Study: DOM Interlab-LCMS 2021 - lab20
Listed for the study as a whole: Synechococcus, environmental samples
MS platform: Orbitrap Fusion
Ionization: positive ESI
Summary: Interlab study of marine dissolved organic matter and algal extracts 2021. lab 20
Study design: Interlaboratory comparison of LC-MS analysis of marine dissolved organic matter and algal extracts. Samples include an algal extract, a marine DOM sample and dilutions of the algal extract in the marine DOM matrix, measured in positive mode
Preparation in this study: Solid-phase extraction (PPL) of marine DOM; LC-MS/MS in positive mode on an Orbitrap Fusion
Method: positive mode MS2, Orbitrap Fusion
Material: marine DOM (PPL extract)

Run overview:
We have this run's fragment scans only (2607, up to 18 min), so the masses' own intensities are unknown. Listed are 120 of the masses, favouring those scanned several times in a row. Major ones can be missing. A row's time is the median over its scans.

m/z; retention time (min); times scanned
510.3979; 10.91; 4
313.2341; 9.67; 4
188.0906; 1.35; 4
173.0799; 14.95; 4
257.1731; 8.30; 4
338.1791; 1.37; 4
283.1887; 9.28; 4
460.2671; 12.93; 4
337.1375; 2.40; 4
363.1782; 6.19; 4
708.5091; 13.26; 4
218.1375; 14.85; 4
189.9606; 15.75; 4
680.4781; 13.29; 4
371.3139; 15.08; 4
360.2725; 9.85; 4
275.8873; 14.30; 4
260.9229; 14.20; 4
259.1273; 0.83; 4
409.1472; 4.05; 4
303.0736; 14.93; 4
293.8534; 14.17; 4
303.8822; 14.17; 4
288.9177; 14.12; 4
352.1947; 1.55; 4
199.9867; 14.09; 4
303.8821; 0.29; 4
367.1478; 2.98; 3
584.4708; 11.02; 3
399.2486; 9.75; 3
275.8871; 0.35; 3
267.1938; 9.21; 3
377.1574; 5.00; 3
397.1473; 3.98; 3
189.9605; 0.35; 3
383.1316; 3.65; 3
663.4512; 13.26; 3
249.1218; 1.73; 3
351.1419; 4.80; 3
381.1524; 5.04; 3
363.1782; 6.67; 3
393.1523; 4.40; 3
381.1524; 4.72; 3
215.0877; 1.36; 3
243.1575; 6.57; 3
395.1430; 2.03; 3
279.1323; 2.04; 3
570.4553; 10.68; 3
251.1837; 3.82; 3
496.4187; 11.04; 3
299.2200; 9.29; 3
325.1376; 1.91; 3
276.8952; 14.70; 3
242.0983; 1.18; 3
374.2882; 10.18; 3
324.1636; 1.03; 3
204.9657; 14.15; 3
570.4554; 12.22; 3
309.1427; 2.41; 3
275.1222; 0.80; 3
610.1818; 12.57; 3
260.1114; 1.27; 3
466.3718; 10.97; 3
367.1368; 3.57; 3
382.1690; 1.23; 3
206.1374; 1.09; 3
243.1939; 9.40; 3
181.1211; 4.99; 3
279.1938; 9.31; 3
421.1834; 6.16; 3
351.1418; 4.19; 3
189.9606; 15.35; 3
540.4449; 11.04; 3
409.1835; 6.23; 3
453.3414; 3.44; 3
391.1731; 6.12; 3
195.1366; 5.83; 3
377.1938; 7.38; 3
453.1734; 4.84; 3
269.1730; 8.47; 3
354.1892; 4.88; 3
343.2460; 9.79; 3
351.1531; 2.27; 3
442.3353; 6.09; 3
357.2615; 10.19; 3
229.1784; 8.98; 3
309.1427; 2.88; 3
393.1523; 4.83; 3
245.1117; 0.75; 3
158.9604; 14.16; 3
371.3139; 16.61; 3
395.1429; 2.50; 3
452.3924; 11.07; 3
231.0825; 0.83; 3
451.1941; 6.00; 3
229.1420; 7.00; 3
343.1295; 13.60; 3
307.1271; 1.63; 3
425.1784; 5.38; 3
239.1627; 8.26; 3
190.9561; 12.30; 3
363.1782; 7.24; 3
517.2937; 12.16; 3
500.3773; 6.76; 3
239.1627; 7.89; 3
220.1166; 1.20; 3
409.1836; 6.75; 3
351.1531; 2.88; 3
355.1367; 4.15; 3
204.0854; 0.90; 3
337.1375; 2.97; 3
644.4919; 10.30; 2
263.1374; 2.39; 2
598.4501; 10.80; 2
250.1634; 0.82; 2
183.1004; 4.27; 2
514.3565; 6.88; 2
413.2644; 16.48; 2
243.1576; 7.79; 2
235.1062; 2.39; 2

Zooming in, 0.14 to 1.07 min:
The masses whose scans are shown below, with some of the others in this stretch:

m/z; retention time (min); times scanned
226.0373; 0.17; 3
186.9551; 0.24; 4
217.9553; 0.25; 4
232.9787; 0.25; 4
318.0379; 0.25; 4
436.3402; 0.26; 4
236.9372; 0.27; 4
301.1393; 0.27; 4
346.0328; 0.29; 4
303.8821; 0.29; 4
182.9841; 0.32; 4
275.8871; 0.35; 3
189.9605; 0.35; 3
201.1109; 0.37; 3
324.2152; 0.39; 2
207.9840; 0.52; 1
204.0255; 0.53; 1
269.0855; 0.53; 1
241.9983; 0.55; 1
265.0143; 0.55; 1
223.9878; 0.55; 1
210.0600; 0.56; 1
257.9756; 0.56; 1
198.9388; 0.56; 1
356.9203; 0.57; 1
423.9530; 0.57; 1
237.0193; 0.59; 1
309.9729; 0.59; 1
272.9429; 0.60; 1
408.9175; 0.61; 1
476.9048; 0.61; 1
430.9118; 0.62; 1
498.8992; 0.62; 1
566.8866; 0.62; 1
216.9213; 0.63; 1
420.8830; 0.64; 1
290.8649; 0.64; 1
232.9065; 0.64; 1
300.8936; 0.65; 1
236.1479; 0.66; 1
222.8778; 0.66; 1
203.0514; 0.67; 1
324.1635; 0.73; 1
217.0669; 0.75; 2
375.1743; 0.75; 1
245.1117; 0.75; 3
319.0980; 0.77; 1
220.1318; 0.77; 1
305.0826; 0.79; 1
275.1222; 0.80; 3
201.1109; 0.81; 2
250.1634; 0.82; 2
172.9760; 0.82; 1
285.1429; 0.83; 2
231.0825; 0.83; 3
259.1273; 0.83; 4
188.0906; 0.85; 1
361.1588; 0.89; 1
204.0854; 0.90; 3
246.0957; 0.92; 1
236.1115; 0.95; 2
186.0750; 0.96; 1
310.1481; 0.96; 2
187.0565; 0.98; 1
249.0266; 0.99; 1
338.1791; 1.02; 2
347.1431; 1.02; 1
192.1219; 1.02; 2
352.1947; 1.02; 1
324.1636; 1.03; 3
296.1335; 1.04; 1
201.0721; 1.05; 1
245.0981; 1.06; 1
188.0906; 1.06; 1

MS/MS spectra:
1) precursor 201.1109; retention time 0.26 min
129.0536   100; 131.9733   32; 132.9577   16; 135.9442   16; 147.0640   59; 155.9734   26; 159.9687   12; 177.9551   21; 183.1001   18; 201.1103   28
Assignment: Ion C10H17O4+, likely [M+H]+ of C10H16O4; structure open. Confidence 0.86.
Peak formulas, by exact mass:
  m/z 201.1103 C10H17O4+ (precursor)
  m/z 183.1001 C10H15O3+ (H2O lost)
  m/z 147.0640 C6H11O4+ (C4H6 lost)
  m/z 129.0536 C6H9O3+ (C4H8O lost)

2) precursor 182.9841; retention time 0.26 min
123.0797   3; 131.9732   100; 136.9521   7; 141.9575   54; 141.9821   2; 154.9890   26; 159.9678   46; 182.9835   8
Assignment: Reads as inorganic or metal-containing ion. Confidence 0.80.

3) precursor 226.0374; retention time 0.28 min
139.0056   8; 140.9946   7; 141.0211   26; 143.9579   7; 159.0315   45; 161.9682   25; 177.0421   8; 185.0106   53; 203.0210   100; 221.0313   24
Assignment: Probably not a sample metabolite as such: calcium adduct ion, CaC8H12NO4+. Confidence 0.88.

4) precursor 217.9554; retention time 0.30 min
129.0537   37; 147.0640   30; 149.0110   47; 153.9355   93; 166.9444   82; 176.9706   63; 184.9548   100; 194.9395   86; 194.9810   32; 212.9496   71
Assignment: Reads as inorganic or metal-containing ion. Confidence 0.80.

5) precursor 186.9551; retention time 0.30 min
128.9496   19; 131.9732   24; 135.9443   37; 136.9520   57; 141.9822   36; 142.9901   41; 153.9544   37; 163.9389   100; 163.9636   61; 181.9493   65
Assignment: Reads as inorganic or metal-containing ion. Confidence 0.80.

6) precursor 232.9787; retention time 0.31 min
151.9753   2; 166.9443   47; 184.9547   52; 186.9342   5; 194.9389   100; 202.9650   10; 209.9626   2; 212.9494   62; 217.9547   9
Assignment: Reads as inorganic or metal-containing ion. Confidence 0.80.

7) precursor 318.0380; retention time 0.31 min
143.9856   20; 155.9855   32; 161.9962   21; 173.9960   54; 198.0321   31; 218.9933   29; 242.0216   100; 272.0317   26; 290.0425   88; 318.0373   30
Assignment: Probably not a sample metabolite as such: iron adduct ion, FeC11H18O7+. Confidence 0.90.

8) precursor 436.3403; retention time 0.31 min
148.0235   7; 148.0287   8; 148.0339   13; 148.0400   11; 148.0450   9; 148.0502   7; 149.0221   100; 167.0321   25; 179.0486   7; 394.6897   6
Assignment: Tentative composition C26H46NO4+. A better scan would help confirm this. Confidence 0.59.
Peak formulas, by exact mass:
  m/z 167.0321 C8H7O4+
  m/z 149.0221 C8H5O3+

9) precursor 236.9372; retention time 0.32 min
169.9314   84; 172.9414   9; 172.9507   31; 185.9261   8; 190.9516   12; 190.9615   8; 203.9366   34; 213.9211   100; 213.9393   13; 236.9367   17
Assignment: Reads as inorganic or metal-containing ion. Confidence 0.80.

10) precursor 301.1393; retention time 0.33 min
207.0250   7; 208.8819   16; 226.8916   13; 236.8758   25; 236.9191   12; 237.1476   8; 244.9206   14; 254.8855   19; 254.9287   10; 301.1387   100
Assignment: Tentative composition C16H22NaO4+.

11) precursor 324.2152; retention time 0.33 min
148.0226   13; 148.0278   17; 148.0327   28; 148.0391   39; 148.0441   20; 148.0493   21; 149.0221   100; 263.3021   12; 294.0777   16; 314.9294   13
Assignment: Tentative composition C18H30NO4+. Much of the strong signal is not assigned to this ion.

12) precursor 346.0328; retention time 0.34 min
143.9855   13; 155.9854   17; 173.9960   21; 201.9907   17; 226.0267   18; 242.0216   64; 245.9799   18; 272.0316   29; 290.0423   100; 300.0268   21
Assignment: Probably not a sample metabolite as such: iron adduct ion, FeC12H18O8+. Confidence 0.87.

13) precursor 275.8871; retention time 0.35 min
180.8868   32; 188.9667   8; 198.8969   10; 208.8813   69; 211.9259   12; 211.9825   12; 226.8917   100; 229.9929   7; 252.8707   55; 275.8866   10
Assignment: Reads as inorganic or metal-containing ion. Confidence 0.80.

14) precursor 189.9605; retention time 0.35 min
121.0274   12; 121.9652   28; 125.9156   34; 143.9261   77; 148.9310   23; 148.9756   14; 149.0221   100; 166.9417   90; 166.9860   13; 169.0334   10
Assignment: Reads as inorganic or metal-containing ion. Confidence 0.80.

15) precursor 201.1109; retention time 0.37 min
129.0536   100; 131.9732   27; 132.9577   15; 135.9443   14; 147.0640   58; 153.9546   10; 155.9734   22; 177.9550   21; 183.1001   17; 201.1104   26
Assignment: Ion C10H17O4+, likely [M+H]+ of C10H16O4; structure open. Confidence 0.86.
Peak formulas, by exact mass:
  m/z 201.1104 C10H17O4+ (precursor)
  m/z 183.1001 C10H15O3+ (H2O lost)
  m/z 147.0640 C6H11O4+ (C4H6 lost)
  m/z 129.0536 C6H9O3+ (C4H8O lost)

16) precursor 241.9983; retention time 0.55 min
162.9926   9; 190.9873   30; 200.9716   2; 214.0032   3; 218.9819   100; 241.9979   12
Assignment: Reads as inorganic or metal-containing ion. Confidence 0.80.

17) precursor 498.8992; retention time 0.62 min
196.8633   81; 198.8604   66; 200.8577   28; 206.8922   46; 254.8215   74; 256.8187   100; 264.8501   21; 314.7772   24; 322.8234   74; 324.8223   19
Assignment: Reads as salt cluster ion. Confidence 0.80.

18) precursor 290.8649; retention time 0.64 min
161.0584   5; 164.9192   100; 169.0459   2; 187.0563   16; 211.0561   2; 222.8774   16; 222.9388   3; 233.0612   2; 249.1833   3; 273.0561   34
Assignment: Reads as inorganic or metal-containing ion. Confidence 0.80.

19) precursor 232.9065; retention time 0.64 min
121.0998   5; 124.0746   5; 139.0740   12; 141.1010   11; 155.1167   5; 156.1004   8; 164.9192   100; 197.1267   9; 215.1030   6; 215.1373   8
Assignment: No annotation.

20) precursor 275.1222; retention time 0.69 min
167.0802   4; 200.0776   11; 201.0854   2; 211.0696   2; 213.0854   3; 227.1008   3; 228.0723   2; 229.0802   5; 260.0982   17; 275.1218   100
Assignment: Ion C11H19N2O6+, likely [M+H]+ of C11H18N2O6; structure open. Confidence 0.99.
Peak formulas, by exact mass:
  m/z 275.1218 C11H19N2O6+ (precursor)
  m/z 260.0982 C10H16N2O6+•
  m/z 229.0802 C9H13N2O5+ (C2H6O lost)
  m/z 228.0723 C9H12N2O5+•
  m/z 227.1008 C10H15N2O4+ (CH4O2 lost)
  m/z 213.0854 C9H13N2O4+ (C2H6O2 lost)
  m/z 211.0696 C9H11N2O4+
  m/z 201.0854 C8H13N2O4+ (C3H6O2 lost)
  m/z 200.0776 C8H12N2O4+•
  m/z 167.0802 C8H11N2O2+ (C3H8O4 lost)

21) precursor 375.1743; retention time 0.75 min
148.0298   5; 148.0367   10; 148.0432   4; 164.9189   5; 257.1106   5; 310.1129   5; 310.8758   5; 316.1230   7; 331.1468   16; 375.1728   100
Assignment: Unassigned.

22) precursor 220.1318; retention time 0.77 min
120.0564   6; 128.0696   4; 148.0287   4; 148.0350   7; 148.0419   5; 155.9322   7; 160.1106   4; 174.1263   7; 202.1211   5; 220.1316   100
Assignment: Tentative composition C13H18NO2+.

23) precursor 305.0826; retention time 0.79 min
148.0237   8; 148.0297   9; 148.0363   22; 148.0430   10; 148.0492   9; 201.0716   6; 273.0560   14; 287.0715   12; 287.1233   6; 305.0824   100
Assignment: Ion C10H18NaO9+, likely [M+Na]+ of C10H18O9; structure open. A better scan would help confirm this. Confidence 0.90.
Peak formulas, by exact mass:
  m/z 305.0824 C10H18NaO9+ (precursor)
  m/z 287.0715 C10H16NaO8+ (H2O lost)
  m/z 273.0560 C9H14NaO8+ (CH4O lost)
  m/z 201.0716 C7H14NaO5+ (C3H4O4 lost)

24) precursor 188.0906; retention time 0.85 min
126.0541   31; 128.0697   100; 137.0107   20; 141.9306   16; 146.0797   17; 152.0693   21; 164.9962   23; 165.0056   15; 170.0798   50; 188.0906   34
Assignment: Tentative composition C8H14NO4+. The call may need more than this one scan. Confidence 0.84.
Peak formulas, by exact mass:
  m/z 188.0906 C8H14NO4+ (precursor)
  m/z 170.0798 C8H12NO3+ (H2O lost)
  m/z 152.0693 C8H10NO2+ (2 H2O lost)
  m/z 146.0797 C6H12NO3+ (C2H2O lost)
  m/z 128.0697 C6H10NO2+ (C2H4O2 lost)
  m/z 126.0541 C6H8NO2+ (C2H6O2 lost)

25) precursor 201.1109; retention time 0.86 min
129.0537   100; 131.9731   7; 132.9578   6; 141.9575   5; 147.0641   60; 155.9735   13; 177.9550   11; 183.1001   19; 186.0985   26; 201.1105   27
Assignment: Ion C10H17O4+, likely [M+H]+ of C10H16O4; structure open. Confidence 0.84.
Peak formulas, by exact mass:
  m/z 201.1105 C10H17O4+ (precursor)
  m/z 183.1001 C10H15O3+ (H2O lost)
  m/z 147.0641 C6H11O4+ (C4H6 lost)
  m/z 129.0537 C6H9O3+ (C4H8O lost)

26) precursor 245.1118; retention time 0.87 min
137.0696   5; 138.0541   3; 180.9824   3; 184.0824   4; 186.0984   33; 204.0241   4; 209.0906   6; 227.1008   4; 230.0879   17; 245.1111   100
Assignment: [M+H]+ of C10H16N2O5, probably Palythine, COC1=C(NCC(=O)O)CC(O)(CO)CC1=N. Confidence 0.76.
Chance of each structure for C10H16N2O5 [M+H]+:
  0.76 Palythine, COC1=C(NCC(=O)O)CC(O)(CO)CC1=N
  0.24 none of these
Peak formulas, by exact mass:
  m/z 245.1111 C10H17N2O5+ (precursor)
  m/z 230.0879 C9H14N2O5+•
  m/z 227.1008 C10H15N2O4+ (H2O lost)
  m/z 209.0906 C10H13N2O3+ (2 H2O lost)
  m/z 184.0824 C8H12N2O3+•
  m/z 138.0541 C7H8NO2+ (C3H9NO3 lost)
  m/z 137.0696 C7H9N2O+ (C3H8O4 lost)

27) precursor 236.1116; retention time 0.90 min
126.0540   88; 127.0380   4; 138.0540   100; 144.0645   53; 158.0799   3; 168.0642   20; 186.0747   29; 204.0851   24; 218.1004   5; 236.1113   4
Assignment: [M+H]+ of C9H17NO6; probably Methyl 2-acetamido-2-deoxy-glucopyranoside, COC1OC(CO)C(O)C(O)C1NC(C)=O or a near isomer. Confidence 0.76.
Peak formulas, by exact mass:
  m/z 236.1113 C9H18NO6+ (precursor)
  m/z 218.1004 C9H16NO5+ (H2O lost)
  m/z 204.0851 C8H14NO5+ (CH4O lost)
  m/z 186.0747 C8H12NO4+
  m/z 168.0642 C8H10NO3+
  m/z 144.0645 C6H10NO3+ (C3H8O3 lost)
  m/z 138.0540 C7H8NO2+
  m/z 127.0380 C6H7O3+
  m/z 126.0540 C6H8NO2+

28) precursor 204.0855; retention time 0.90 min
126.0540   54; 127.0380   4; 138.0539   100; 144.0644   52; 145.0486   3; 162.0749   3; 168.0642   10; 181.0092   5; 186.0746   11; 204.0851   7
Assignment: Composition C8H14NO5+; not identified further. Confidence 1.00. Likely class: Organooxygen compounds. Possibly formed in the source.
Peak formulas, by exact mass:
  m/z 204.0851 C8H14NO5+ (precursor)
  m/z 186.0746 C8H12NO4+ (H2O lost)
  m/z 168.0642 C8H10NO3+ (2 H2O lost)
  m/z 144.0644 C6H10NO3+ (C2H4O2 lost)
  m/z 138.0539 C7H8NO2+
  m/z 126.0540 C6H8NO2+ (C2H6O3 lost)

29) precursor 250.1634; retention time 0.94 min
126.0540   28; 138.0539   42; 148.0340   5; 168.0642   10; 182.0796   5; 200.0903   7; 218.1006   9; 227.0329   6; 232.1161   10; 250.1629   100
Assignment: No confident match or formula.

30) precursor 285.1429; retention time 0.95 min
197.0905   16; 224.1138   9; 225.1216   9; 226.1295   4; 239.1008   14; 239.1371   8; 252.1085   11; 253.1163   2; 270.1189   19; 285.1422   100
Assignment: [M+H]+ of C13H20N2O5, probably Palythene, CC=CNC1=C(OC)C(=NCC(=O)O)CC(O)(CO)C1. Confidence 0.76. Likely class: Carboxylic acids and derivatives.
Chance of each structure for C13H20N2O5 [M+H]+:
  0.76 Palythene, CC=CNC1=C(OC)C(=NCC(=O)O)CC(O)(CO)C1
  0.24 none of these
Peak formulas, by exact mass:
  m/z 285.1422 C13H21N2O5+ (precursor)
  m/z 270.1189 C12H18N2O5+•
  m/z 253.1163 C12H17N2O4+ (CH4O lost)
  m/z 252.1085 C12H16N2O4+•
  m/z 239.1371 C12H19N2O3+ (CH2O2 lost)
  m/z 239.1008 C11H15N2O4+ (C2H6O lost)
  m/z 226.1295 C11H18N2O3+•
  m/z 225.1216 C11H17N2O3+ (*N=C1CC(O)(CO)CC(NC=CC)=C1OC)
  m/z 224.1138 C11H16N2O3+•
  m/z 197.0905 C9H13N2O3+ (C4H8O2 lost)

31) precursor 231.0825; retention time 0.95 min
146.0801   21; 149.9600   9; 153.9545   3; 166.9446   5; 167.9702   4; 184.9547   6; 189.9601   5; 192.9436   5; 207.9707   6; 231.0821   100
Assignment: Not annotated.

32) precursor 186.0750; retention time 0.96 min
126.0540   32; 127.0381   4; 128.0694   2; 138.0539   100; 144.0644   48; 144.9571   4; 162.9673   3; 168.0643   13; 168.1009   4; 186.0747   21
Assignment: Composition C8H12NO4+; not identified further. Confidence 1.00. Likely class: Organooxygen compounds. Possibly formed in the source.
Peak formulas, by exact mass:
  m/z 186.0747 C8H12NO4+ (precursor)
  m/z 168.0643 C8H10NO3+ (H2O lost)
  m/z 144.0644 C6H10NO3+ (C2H2O lost)
  m/z 138.0539 C7H8NO2+ (CH4O2 lost)
  m/z 127.0381 C6H7O3+ (C2H5NO lost)
  m/z 126.0540 C6H8NO2+ (C2H4O2 lost)

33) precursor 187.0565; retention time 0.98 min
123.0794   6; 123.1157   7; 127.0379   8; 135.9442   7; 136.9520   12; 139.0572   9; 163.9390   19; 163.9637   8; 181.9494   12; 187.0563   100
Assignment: Tentative composition C6H12NaO5+. The call may need more than this one scan.

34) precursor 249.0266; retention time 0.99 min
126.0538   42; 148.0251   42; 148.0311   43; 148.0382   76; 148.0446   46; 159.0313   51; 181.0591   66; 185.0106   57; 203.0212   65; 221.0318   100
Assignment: Precursor loses CO to 221.0318, CH2O2 to 203.0212, CH2O2 + H2O to 185.0106. Small ions: 126.0538 C6H8NO2+.

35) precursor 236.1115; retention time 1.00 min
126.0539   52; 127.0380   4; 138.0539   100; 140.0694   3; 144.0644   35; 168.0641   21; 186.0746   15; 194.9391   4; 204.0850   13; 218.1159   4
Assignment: Composition C9H18NO6+; not identified further. Confidence 1.00. Likely class: Organooxygen compounds.
Peak formulas, by exact mass:
  m/z 204.0850 C8H14NO5+ (CH4O lost)
  m/z 186.0746 C8H12NO4+
  m/z 168.0641 C8H10NO3+
  m/z 144.0644 C6H10NO3+ (C3H8O3 lost)
  m/z 138.0539 C7H8NO2+
  m/z 127.0380 C6H7O3+
  m/z 126.0539 C6H8NO2+

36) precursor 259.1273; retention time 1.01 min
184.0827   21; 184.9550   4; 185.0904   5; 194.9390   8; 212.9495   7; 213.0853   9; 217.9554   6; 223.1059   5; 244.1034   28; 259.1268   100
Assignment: Ion C11H19N2O5+, likely [M+H]+ of C11H18N2O5; structure open. Confidence 0.98.
Peak formulas, by exact mass:
  m/z 259.1268 C11H19N2O5+ (precursor)
  m/z 244.1034 C10H16N2O5+•
  m/z 223.1059 C11H15N2O3+ (2 H2O lost)
  m/z 213.0853 C9H13N2O4+ (C2H6O lost)
  m/z 185.0904 C8H13N2O3+ (C3H6O2 lost)
  m/z 184.0827 C8H12N2O3+•

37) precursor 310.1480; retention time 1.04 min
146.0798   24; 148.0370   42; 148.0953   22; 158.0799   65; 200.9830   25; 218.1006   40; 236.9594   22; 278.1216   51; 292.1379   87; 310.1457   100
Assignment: Ion C12H24NO8+, likely [M+H]+ of C12H23NO8; structure open. Confidence 0.96.
Peak formulas, by exact mass:
  m/z 310.1457 C12H24NO8+ (precursor)
  m/z 278.1216 C11H20NO7+ (CH4O lost)
  m/z 218.1006 C9H16NO5+ (C3H8O3 lost)
  m/z 158.0799 C7H12NO3+ (C5H12O5 lost)
  m/z 148.0953 C6H14NO3+ (C6H10O5 lost)
  m/z 146.0798 C6H12NO3+ (C6H12O5 lost)

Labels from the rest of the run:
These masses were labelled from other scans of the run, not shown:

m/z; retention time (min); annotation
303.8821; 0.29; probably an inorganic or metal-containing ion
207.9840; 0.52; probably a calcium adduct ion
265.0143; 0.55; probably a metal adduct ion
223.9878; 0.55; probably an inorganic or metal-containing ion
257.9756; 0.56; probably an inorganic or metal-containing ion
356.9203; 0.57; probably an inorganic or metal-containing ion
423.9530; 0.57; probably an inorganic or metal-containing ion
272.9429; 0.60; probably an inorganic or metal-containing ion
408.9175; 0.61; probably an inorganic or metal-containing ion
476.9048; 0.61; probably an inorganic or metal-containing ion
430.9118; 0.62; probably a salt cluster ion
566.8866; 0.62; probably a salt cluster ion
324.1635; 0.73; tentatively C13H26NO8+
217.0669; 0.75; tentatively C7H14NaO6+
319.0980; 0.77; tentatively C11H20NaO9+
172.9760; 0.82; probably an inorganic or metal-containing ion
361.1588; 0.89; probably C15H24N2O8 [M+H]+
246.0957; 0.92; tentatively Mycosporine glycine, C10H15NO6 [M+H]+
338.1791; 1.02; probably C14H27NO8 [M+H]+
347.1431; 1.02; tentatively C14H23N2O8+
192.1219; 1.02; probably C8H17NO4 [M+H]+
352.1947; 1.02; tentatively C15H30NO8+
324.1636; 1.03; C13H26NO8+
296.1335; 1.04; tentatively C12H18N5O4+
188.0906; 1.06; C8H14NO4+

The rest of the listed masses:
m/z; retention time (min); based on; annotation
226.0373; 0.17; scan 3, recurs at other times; probably a calcium adduct ion (perhaps background, or a peak's tail)
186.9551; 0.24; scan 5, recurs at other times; probably an inorganic or metal-containing ion (perhaps background, or a peak's tail)
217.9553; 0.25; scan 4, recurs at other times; probably an inorganic or metal-containing ion (perhaps background, or a peak's tail)
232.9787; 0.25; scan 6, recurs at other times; probably an inorganic or metal-containing ion (perhaps background, or a peak's tail)
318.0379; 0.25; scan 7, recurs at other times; probably an iron adduct ion (perhaps background, or a peak's tail)
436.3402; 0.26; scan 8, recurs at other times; tentatively C26H46NO4+ (perhaps background, or a peak's tail)
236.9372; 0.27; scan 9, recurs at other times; probably an inorganic or metal-containing ion (perhaps background, or a peak's tail)
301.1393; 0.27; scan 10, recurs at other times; tentatively C16H22NaO4+ (perhaps background, or a peak's tail)
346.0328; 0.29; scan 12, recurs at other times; probably an iron adduct ion (perhaps background, or a peak's tail)
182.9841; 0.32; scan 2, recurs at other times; probably an inorganic or metal-containing ion (perhaps background, or a peak's tail)
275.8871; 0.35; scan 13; probably an inorganic or metal-containing ion
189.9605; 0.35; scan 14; probably an inorganic or metal-containing ion
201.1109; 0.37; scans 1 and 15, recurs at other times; probably C10H16O4 [M+H]+ (perhaps background, or a peak's tail)
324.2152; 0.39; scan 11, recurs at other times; tentatively C18H30NO4+ (the spectrum may be mixed) (perhaps background, or a peak's tail)
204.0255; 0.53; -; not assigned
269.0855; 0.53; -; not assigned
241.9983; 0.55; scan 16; probably an inorganic or metal-containing ion
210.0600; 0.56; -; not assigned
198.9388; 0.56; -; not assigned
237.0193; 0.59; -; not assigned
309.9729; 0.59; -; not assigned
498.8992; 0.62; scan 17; probably a salt cluster ion
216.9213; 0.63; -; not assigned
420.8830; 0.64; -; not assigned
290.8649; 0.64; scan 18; probably an inorganic or metal-containing ion
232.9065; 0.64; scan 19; not assigned
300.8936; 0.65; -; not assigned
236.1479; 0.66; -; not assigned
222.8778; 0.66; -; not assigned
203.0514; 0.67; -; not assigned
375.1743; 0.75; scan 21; not assigned
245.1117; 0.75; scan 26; likely Palythine, C10H16N2O5 [M+H]+
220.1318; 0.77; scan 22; tentatively C13H18NO2+
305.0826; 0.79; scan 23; probably C10H18O9 [M+Na]+
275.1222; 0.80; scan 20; probably C11H18N2O6 [M+H]+
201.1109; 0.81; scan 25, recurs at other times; probably C10H16O4 [M+H]+ (perhaps background, or a peak's tail)
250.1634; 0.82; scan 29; not assigned
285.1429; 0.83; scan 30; likely Palythene, C13H20N2O5 [M+H]+
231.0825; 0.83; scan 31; not assigned
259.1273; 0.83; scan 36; probably C11H18N2O5 [M+H]+
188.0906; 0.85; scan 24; tentatively C8H14NO4+
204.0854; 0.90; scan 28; C8H14NO5+
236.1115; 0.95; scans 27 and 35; likely Methyl 2-acetamido-2-deoxy-glucopyranoside or an isomer, C9H17NO6 [M+H]+
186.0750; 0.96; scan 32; C8H12NO4+
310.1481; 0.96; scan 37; probably C12H23NO8 [M+H]+
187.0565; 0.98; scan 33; tentatively C6H12NaO5+
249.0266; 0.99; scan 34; not assigned
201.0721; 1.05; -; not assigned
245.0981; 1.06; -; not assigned